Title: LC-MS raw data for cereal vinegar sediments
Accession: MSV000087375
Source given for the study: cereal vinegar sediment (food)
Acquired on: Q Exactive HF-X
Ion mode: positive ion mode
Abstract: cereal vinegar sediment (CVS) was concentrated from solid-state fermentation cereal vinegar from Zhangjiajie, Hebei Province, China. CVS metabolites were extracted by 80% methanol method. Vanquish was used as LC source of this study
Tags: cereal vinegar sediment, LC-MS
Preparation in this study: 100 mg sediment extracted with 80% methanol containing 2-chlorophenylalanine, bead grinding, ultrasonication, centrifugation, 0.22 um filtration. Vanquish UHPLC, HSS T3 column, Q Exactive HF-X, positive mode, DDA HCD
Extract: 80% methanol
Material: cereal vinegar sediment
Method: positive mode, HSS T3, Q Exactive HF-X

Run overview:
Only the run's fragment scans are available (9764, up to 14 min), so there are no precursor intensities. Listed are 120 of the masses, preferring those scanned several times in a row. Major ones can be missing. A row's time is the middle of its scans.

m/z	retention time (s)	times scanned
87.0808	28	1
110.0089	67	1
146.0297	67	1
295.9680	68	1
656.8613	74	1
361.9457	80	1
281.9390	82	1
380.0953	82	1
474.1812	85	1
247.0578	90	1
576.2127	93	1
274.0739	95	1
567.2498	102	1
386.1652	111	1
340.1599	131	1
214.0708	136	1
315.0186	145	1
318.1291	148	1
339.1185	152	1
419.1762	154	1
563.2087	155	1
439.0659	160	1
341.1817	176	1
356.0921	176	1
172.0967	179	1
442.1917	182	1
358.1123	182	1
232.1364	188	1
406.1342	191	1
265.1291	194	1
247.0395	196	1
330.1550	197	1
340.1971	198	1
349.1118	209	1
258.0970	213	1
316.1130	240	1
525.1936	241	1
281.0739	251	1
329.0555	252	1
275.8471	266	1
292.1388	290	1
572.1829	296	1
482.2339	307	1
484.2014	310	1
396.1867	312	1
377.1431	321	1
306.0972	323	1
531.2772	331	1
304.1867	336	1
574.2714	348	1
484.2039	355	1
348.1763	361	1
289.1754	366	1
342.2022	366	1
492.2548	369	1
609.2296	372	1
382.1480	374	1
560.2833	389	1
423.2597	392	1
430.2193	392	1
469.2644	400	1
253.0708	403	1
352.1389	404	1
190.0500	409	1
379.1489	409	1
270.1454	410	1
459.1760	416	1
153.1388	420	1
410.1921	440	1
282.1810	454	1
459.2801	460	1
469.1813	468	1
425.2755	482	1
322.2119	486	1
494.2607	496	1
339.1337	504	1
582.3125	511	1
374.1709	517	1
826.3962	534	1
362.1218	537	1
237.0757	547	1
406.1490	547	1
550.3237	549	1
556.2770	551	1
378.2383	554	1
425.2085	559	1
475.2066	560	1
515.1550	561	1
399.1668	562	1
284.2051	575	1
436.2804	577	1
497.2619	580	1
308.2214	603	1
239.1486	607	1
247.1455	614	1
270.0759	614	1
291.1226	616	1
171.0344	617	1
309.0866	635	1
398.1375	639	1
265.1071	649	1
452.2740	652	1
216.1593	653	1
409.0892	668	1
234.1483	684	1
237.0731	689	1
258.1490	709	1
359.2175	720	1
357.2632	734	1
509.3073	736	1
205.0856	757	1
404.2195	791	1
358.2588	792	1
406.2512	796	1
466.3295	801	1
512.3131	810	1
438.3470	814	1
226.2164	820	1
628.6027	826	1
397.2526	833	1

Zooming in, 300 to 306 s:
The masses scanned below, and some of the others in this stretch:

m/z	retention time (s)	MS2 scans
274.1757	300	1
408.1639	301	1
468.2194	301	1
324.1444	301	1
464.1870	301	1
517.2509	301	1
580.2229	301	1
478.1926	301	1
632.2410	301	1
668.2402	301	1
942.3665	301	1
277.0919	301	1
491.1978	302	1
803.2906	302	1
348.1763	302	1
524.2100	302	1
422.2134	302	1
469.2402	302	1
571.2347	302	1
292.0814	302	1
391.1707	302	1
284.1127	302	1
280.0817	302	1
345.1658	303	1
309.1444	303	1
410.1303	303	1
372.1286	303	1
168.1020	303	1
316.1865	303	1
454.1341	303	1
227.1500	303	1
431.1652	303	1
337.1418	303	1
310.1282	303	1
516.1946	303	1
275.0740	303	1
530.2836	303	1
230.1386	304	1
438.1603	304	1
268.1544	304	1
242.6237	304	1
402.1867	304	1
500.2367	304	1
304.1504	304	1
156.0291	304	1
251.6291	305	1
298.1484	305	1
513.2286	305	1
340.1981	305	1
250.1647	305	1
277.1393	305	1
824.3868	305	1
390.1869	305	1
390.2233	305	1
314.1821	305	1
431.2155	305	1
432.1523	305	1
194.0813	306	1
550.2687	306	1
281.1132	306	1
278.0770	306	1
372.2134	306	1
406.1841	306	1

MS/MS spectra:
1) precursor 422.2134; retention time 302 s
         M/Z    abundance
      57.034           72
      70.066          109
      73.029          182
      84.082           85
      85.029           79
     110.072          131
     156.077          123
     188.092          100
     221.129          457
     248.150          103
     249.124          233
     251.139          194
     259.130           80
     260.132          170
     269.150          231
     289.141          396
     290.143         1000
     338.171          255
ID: Small ions: 156.077 C6H10N3O2+, 110.072 C5H8N3+, 85.029 C4H5O2+, 73.029 C3H5O2+, 70.066 C4H8N+. Tentative formulas, best first: C18H36N3O4S2+, score 0.08.

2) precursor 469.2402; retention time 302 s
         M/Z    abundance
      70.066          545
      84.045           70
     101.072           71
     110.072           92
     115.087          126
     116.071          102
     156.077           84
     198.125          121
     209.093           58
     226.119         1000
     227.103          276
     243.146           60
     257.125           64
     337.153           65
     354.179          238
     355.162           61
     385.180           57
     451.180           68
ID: Likely formula C20H32N6O7 ([M+H]+, ion C20H33N6O7+). Class: Polypeptides.
Possible structures for C20H32N6O7 [M+H]+ (probability): NC(=O)CCC(NC(=O)C1CCCN1)C(=O)NC(CCC(N)=O)C(=O)N1CCCC1C(=O)O (in silico) (0.16) | not listed (0.84)
Fragment ions: m/z 355.162 C15H23N4O6+ (loss of C5H10N2O) | m/z 354.179 C15H24N5O5+ (loss of C5H9NO2) | m/z 337.153 C15H21N4O5+ (loss of C5H12N2O2) | m/z 257.125 C10H17N4O4+ | m/z 243.146 C10H19N4O3+ | m/z 227.103 C10H15N2O4+ | m/z 226.119 C10H16N3O3+ | m/z 209.093 C10H13N2O3+ | m/z 198.125 C9H16N3O2+ | m/z 156.077 C6H10N3O2+ | m/z 116.071 C5H10NO2+ | m/z 115.087 C5H11N2O+ | m/z 110.072 C5H8N3+ | m/z 101.072 C4H9N2O+ | m/z 84.045 C4H6NO+ | m/z 70.066 C4H8N+

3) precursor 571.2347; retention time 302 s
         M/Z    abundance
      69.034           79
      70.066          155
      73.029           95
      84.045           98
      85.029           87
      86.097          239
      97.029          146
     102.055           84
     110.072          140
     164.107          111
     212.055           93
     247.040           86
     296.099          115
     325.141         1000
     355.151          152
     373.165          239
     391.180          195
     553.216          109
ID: Small ions: 164.107 C10H14NO+, 110.072 C5H8N3+, 102.055 C4H8NO2+, 97.029 C5H5O2+, 86.097 C5H12N+, 85.029 C4H5O2+, 84.045 C4H6NO+, 73.029 C3H5O2+, 70.066 C4H8N+, 69.034 C4H5O+.

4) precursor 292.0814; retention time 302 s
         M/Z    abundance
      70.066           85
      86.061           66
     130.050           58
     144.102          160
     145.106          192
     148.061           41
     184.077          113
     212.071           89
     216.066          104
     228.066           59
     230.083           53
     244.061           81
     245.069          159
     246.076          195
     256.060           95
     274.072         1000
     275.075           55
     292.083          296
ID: Likely formula C14H13NO6 ([M+H]+, ion C14H14NO6+).
Fragment ions: m/z 292.083 C14H14NO6+ precursor | m/z 274.072 C14H12NO5+ (loss of H2O) | m/z 245.069 C13H11NO4+• | m/z 244.061 C13H10NO4+ (loss of CH4O2) | m/z 230.083 C13H12NO3+ (loss of CH2O3) | m/z 228.066 C13H10NO3+ (loss of CH2O2 + H2O) | m/z 216.066 C12H10NO3+ (loss of C2H4O3) | m/z 212.071 C13H10NO2+ (loss of CH4O4) | m/z 184.077 C12H10NO+ (loss of C2H4O5) | m/z 130.050 C5H8NO3+ (loss of C9H6O3) | m/z 86.061 C4H8NO+ | m/z 70.066 C4H8N+

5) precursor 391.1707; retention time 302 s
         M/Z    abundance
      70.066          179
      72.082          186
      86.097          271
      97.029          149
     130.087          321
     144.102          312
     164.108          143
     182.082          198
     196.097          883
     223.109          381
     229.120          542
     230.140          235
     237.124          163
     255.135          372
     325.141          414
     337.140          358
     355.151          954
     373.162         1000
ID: Likely formula C16H26N2O9 ([M+H]+, ion C16H27N2O9+).
Fragment ions: m/z 373.162 C16H25N2O8+ (loss of H2O) | m/z 355.151 C16H23N2O7+ (loss of 2 H2O) | m/z 337.140 C16H21N2O6+ (loss of 3 H2O) | m/z 325.141 C15H21N2O6+ | m/z 255.135 C12H19N2O4+ (loss of C4H8O5) | m/z 237.124 C12H17N2O3+ (loss of C4H10O6) | m/z 230.140 C11H20NO4+ (loss of C5H7NO5) | m/z 229.120 C10H17N2O4+ (loss of C6H10O5) | m/z 223.109 C11H15N2O3+ (loss of C5H12O6) | m/z 196.097 C10H14NO3+ (loss of C6H13NO6) | m/z 182.082 C9H12NO3+ | m/z 164.108 C10H14NO+ | m/z 144.102 C7H14NO2+ | m/z 130.087 C6H12NO2+ | m/z 97.029 C5H5O2+ | m/z 86.097 C5H12N+ | m/z 72.082 C4H10N+ | m/z 70.066 C4H8N+

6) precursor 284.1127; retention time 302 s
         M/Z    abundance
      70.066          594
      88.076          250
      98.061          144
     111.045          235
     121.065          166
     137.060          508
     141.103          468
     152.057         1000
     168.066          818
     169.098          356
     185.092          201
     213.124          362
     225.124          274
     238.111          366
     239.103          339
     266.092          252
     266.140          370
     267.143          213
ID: Small ions: 168.066 C8H10NO3+, 141.103 C7H13N2O+, 121.065 C8H9O+, 111.045 C6H7O2+, 98.061 C5H8NO+, 88.076 C4H10NO+, 70.066 C4H8N+.

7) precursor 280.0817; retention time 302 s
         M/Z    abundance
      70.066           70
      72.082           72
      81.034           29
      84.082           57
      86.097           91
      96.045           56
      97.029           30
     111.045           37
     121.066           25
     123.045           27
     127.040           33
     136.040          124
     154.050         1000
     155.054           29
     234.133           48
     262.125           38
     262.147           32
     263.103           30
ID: Best ion formula, uncertain: C13H14NO6+.
Fragment ions: m/z 154.050 C7H8NO3+ (loss of C6H6O3) | m/z 136.040 C7H6NO2+ (loss of C6H8O4) | m/z 96.045 C5H6NO+ (loss of C8H8O5) | m/z 84.082 C5H10N+ (loss of C8H4O6) | m/z 70.066 C4H8N+

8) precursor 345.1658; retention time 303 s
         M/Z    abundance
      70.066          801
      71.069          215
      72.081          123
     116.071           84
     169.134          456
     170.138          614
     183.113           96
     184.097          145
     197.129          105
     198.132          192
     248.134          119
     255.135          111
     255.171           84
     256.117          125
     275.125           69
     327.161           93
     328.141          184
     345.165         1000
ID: Precursor loses NH3 to 328.141, C6H10O5 to 183.113, C6H8O6 to 169.134. Small ions: 169.134 C9H17N2O+, 116.071 C5H10NO2+, 72.081 C4H10N+, 70.066 C4H8N+.

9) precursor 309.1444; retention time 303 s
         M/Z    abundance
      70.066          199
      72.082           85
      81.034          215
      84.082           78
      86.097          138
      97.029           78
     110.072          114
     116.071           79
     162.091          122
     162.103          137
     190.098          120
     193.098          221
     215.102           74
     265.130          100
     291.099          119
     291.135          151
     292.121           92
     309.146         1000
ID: Best ion formula, uncertain: C15H21N2O5+. Another ion of the same compound would help confirm this.
Fragment ions: m/z 309.146 C15H21N2O5+ precursor | m/z 291.135 C15H19N2O4+ (loss of H2O) | m/z 193.098 C10H13N2O2+ (loss of C5H8O3) | m/z 162.091 C10H12NO+ (loss of C5H9NO4) | m/z 116.071 C5H10NO2+ (loss of C10H11NO3) | m/z 97.029 C5H5O2+ | m/z 86.097 C5H12N+ | m/z 84.082 C5H10N+ | m/z 81.034 C5H5O+ | m/z 72.082 C4H10N+ | m/z 70.066 C4H8N+

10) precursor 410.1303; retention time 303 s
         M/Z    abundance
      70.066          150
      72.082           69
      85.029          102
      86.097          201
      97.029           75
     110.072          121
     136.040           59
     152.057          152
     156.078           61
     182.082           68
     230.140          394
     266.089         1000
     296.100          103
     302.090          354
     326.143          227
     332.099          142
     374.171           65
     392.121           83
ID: Tentative formulas, best first: C16H20N5O8+, score 0.58. The first would be C16H19N5O8 as [M+H]+. If C16H20N5O8+: assigned product ions: 392.121 C16H18N5O7+, 296.100 C11H14N5O5+, 182.082 C9H12NO3+, 156.078 C6H10N3O2+, 152.057 C5H6N5O+, 136.040 C7H6NO2+, 110.072 C5H8N3+, 97.029 C5H5O2+, 86.097 C5H12N+, 85.029 C4H5O2+, 72.082 C4H10N+, 70.066 C4H8N+.

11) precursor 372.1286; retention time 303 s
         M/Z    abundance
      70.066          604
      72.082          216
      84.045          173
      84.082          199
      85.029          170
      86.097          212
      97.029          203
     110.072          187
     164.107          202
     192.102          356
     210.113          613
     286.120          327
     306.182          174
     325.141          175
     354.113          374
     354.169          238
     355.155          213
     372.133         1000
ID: Small ions: 164.107 C10H14NO+, 110.072 C5H8N3+, 97.029 C5H5O2+, 86.097 C5H12N+, 85.029 C4H5O2+, 84.082 C5H10N+, 84.045 C4H6NO+, 72.082 C4H10N+, 70.066 C4H8N+.

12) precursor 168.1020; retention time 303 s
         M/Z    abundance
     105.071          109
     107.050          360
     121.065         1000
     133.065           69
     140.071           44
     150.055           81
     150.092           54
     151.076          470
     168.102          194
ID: The ion is C9H14NO2+.
Fragment ions: m/z 168.102 C9H14NO2+ precursor | m/z 151.076 C9H11O2+ (loss of NH3) | m/z 150.092 C9H12NO+ (loss of H2O) | m/z 140.071 C7H10NO2+ (loss of C2H4) | m/z 133.065 C9H9O+ (loss of H2O + NH3) | m/z 121.065 C8H9O+ (loss of CH5NO) | m/z 107.050 C7H7O+ (loss of C2H7NO) | m/z 105.071 C8H9+ (loss of CH5NO2)

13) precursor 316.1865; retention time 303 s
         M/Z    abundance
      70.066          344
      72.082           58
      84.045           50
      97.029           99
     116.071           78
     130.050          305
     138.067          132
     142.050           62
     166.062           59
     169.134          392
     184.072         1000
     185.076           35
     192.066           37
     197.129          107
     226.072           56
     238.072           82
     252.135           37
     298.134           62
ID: Small ions: 169.134 C9H17N2O+, 142.050 C6H8NO3+, 138.067 C6H8N3O+, 130.050 C5H8NO3+, 116.071 C5H10NO2+, 97.029 C5H5O2+, 84.045 C4H6NO+, 72.082 C4H10N+, 70.066 C4H8N+.

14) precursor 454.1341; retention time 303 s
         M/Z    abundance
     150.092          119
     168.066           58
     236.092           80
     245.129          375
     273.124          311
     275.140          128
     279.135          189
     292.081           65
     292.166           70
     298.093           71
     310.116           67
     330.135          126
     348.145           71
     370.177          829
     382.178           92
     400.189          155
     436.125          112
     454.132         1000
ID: Precursor loses H2O to 436.125. Small ions: 168.066 C8H10NO3+, 150.092 C9H12NO+.

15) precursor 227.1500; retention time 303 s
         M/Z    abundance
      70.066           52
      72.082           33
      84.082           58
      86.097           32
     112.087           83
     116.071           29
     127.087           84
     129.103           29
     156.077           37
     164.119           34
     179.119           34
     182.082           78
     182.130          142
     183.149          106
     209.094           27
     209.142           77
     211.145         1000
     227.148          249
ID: Best ion formula, uncertain: C10H19N4O2+. Some main peaks are unassigned, so the spectrum may be mixed.

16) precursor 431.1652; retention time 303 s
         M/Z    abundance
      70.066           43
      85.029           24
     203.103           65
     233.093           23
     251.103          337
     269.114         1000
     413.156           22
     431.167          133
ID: Precursor loses C6H10O5 to 269.114, C6H12O6 to 251.103. Tentative formulas, best first: C18H27N2O10+, score 0.79. The first would be C18H26N2O10 as [M+H]+. If C18H27N2O10+: fragment formulas: 269.114 C12H17N2O5+, 251.103 C12H15N2O4+, 203.103 C8H15N2O4+, 70.066 C4H8N+.

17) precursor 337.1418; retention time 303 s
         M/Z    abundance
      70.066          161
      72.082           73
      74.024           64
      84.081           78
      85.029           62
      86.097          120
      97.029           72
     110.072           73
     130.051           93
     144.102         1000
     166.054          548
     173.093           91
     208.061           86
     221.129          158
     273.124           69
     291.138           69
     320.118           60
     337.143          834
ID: Small ions: 173.093 C7H13N2O3+, 144.102 C7H14NO2+, 130.051 C5H8NO3+, 110.072 C5H8N3+, 97.029 C5H5O2+, 86.097 C5H12N+, 85.029 C4H5O2+, 84.081 C5H10N+, 74.024 C2H4NO2+, 72.082 C4H10N+, 70.066 C4H8N+. Tentative formulas, best first: C13H25N2O6S+, score 0.28; C15H22N4O3P+, score 0.13.

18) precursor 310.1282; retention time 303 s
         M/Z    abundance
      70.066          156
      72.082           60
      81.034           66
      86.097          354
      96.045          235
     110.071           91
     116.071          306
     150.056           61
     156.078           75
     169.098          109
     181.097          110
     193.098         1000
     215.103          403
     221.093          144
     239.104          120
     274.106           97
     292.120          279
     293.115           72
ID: Precursor loses H2O to 292.120. Small ions: 169.098 C8H13N2O2+, 156.078 C6H10N3O2+, 116.071 C5H10NO2+, 110.071 C5H8N3+, 96.045 C5H6NO+, 86.097 C5H12N+, 81.034 C5H5O+, 72.082 C4H10N+, 70.066 C4H8N+.

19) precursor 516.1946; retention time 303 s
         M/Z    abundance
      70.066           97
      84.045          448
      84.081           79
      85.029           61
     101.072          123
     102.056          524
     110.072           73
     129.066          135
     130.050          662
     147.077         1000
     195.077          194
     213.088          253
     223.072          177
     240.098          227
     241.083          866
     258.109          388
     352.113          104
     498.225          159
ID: Small ions: 147.077 C5H11N2O3+, 130.050 C5H8NO3+, 129.066 C5H9N2O2+, 110.072 C5H8N3+, 102.056 C4H8NO2+, 101.072 C4H9N2O+, 85.029 C4H5O2+, 84.081 C5H10N+, 84.045 C4H6NO+, 70.066 C4H8N+. Tentative formulas, best first: C23H31N3NaO9+, score 0.12.

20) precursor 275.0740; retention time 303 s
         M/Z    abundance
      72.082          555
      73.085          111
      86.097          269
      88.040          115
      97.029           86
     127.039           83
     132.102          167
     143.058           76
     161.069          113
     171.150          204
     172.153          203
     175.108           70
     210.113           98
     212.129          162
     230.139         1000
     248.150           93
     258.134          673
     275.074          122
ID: Small ions: 97.029 C5H5O2+, 88.040 C3H6NO2+, 72.082 C4H10N+.

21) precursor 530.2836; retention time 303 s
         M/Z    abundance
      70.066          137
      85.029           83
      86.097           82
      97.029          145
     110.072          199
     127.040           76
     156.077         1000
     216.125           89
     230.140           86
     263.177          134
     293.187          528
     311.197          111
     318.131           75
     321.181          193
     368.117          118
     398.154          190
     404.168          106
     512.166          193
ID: Small ions: 156.077 C6H10N3O2+, 127.040 C6H7O3+, 110.072 C5H8N3+, 97.029 C5H5O2+, 86.097 C5H12N+, 85.029 C4H5O2+, 70.066 C4H8N+. Tentative formulas, best first: C26H41N3NaO7+, score 0.10.

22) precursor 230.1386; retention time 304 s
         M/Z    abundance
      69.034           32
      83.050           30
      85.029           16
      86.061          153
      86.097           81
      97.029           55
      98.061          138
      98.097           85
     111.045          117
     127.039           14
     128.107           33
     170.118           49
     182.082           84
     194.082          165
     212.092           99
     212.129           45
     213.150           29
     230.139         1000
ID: The ion is C11H20NO4+.
Fragment ions: m/z 230.139 C11H20NO4+ precursor | m/z 212.129 C11H18NO3+ (loss of H2O) | m/z 182.082 C9H12NO3+ | m/z 170.118 C9H16NO2+ (loss of C2H4O2) | m/z 128.107 C7H14NO+ (loss of C4H6O3) | m/z 127.039 C6H7O3+ (loss of C5H13NO) | m/z 111.045 C6H7O2+ (loss of C5H13NO2) | m/z 98.097 C6H12N+ (loss of C5H8O4) | m/z 98.061 C5H8NO+ (loss of C6H12O3) | m/z 97.029 C5H5O2+ (loss of C6H15NO2) | m/z 86.097 C5H12N+ (loss of C6H8O4) | m/z 86.061 C4H8NO+ (loss of C7H12O3) | m/z 85.029 C4H5O2+ (loss of C7H15NO2) | m/z 83.050 C5H7O+ (loss of C6H13NO3) | m/z 69.034 C4H5O+ (loss of C7H15NO3)

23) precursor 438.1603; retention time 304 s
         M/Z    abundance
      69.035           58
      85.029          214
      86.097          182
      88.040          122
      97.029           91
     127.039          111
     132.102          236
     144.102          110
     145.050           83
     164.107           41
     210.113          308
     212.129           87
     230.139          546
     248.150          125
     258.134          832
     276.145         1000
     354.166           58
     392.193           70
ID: Best ion formula, uncertain: C17H28NO12+.
Fragment ions: m/z 276.145 C12H22NO6+ (loss of C5H6O6) | m/z 258.134 C12H20NO5+ (loss of C5H8O7) | m/z 248.150 C11H22NO5+ (loss of C6H6O7) | m/z 230.139 C11H20NO4+ | m/z 212.129 C11H18NO3+ | m/z 210.113 C11H16NO3+ | m/z 164.107 C10H14NO+ | m/z 145.050 C6H9O4+ | m/z 127.039 C6H7O3+ | m/z 97.029 C5H5O2+ | m/z 85.029 C4H5O2+ | m/z 69.035 C4H5O+

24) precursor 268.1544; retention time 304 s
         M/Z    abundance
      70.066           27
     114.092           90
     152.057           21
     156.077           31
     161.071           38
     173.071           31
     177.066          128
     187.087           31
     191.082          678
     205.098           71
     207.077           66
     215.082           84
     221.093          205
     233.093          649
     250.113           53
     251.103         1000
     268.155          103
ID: Best ion formula, uncertain: C14H22NO4+. This scan alone may not settle the call. Some main peaks are unassigned, so the spectrum may be mixed.

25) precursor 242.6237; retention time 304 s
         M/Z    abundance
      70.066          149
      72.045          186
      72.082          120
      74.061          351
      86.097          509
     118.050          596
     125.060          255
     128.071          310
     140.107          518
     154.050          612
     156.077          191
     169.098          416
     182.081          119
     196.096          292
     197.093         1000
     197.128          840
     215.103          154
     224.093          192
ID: Unassigned.

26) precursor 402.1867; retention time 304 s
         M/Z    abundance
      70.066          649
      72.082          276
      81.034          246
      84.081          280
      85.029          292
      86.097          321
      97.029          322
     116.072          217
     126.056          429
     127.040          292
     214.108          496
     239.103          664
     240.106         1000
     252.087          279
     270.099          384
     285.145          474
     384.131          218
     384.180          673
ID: Small ions: 127.040 C6H7O3+, 126.056 C6H8NO2+, 97.029 C5H5O2+, 86.097 C5H12N+, 85.029 C4H5O2+, 84.081 C5H10N+, 81.034 C5H5O+, 72.082 C4H10N+, 70.066 C4H8N+.

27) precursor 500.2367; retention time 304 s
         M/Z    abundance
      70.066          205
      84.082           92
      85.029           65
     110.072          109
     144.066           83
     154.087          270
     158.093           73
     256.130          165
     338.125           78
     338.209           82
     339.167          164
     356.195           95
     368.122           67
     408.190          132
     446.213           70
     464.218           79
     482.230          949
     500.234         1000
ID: Small ions: 158.093 C6H12N3O2+, 154.087 C8H12NO2+, 144.066 C6H10NO3+, 110.072 C5H8N3+, 85.029 C4H5O2+, 84.082 C5H10N+, 70.066 C4H8N+.

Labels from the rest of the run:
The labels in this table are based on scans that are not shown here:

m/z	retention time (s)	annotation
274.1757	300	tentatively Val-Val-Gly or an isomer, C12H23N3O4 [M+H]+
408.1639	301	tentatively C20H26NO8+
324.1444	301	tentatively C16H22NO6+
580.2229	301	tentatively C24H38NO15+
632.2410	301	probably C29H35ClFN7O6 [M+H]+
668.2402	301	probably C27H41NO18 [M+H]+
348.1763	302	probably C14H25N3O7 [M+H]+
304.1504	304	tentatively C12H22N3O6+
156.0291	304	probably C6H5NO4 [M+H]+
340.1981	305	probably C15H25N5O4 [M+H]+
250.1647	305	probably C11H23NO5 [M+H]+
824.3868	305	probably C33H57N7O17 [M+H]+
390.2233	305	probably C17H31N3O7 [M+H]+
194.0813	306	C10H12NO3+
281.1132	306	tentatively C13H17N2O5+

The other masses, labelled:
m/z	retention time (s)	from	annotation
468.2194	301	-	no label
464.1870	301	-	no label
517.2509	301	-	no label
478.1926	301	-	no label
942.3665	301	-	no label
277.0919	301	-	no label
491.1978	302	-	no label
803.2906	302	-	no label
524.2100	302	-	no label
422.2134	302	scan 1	no label
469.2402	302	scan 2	probably C20H32N6O7 [M+H]+
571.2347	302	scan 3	no label
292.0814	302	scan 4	probably C14H13NO6 [M+H]+
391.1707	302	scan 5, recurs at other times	probably C16H26N2O9 [M+H]+ (perhaps background, or a peak's tail)
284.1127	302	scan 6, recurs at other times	no label (perhaps background, or a peak's tail)
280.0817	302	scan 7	tentatively C13H14NO6+
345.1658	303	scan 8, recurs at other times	no label (perhaps background, or a peak's tail)
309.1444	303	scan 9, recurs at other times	tentatively C15H21N2O5+ (perhaps background, or a peak's tail)
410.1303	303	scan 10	no label
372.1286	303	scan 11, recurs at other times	no label (perhaps background, or a peak's tail)
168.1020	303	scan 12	C9H14NO2+
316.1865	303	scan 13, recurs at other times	no label (perhaps background, or a peak's tail)
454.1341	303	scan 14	no label
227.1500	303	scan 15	tentatively C10H19N4O2+ (the spectrum may be mixed)
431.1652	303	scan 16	no label
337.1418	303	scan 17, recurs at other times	no label (perhaps background, or a peak's tail)
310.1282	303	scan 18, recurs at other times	no label (perhaps background, or a peak's tail)
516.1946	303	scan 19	no label
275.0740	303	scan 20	no label
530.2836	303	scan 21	no label
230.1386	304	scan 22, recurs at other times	C11H20NO4+ (perhaps background, or a peak's tail)
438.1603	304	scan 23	tentatively C17H28NO12+
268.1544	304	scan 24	tentatively C14H22NO4+ (the spectrum may be mixed)
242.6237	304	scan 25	no label
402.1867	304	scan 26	no label
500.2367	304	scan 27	no label
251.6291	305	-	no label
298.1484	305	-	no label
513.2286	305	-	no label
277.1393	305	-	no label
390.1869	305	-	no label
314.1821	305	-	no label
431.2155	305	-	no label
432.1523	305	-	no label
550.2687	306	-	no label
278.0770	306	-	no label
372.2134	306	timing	probably [M+H-H2O]+ of the molecule that gives 390.2233 (C17H31N3O7)
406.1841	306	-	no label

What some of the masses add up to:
- At 305 s, 2 masses probably come from one molecule, C17H31N3O7: 390.2233 [M+H]+ and 372.2134 [M+H-H2O]+.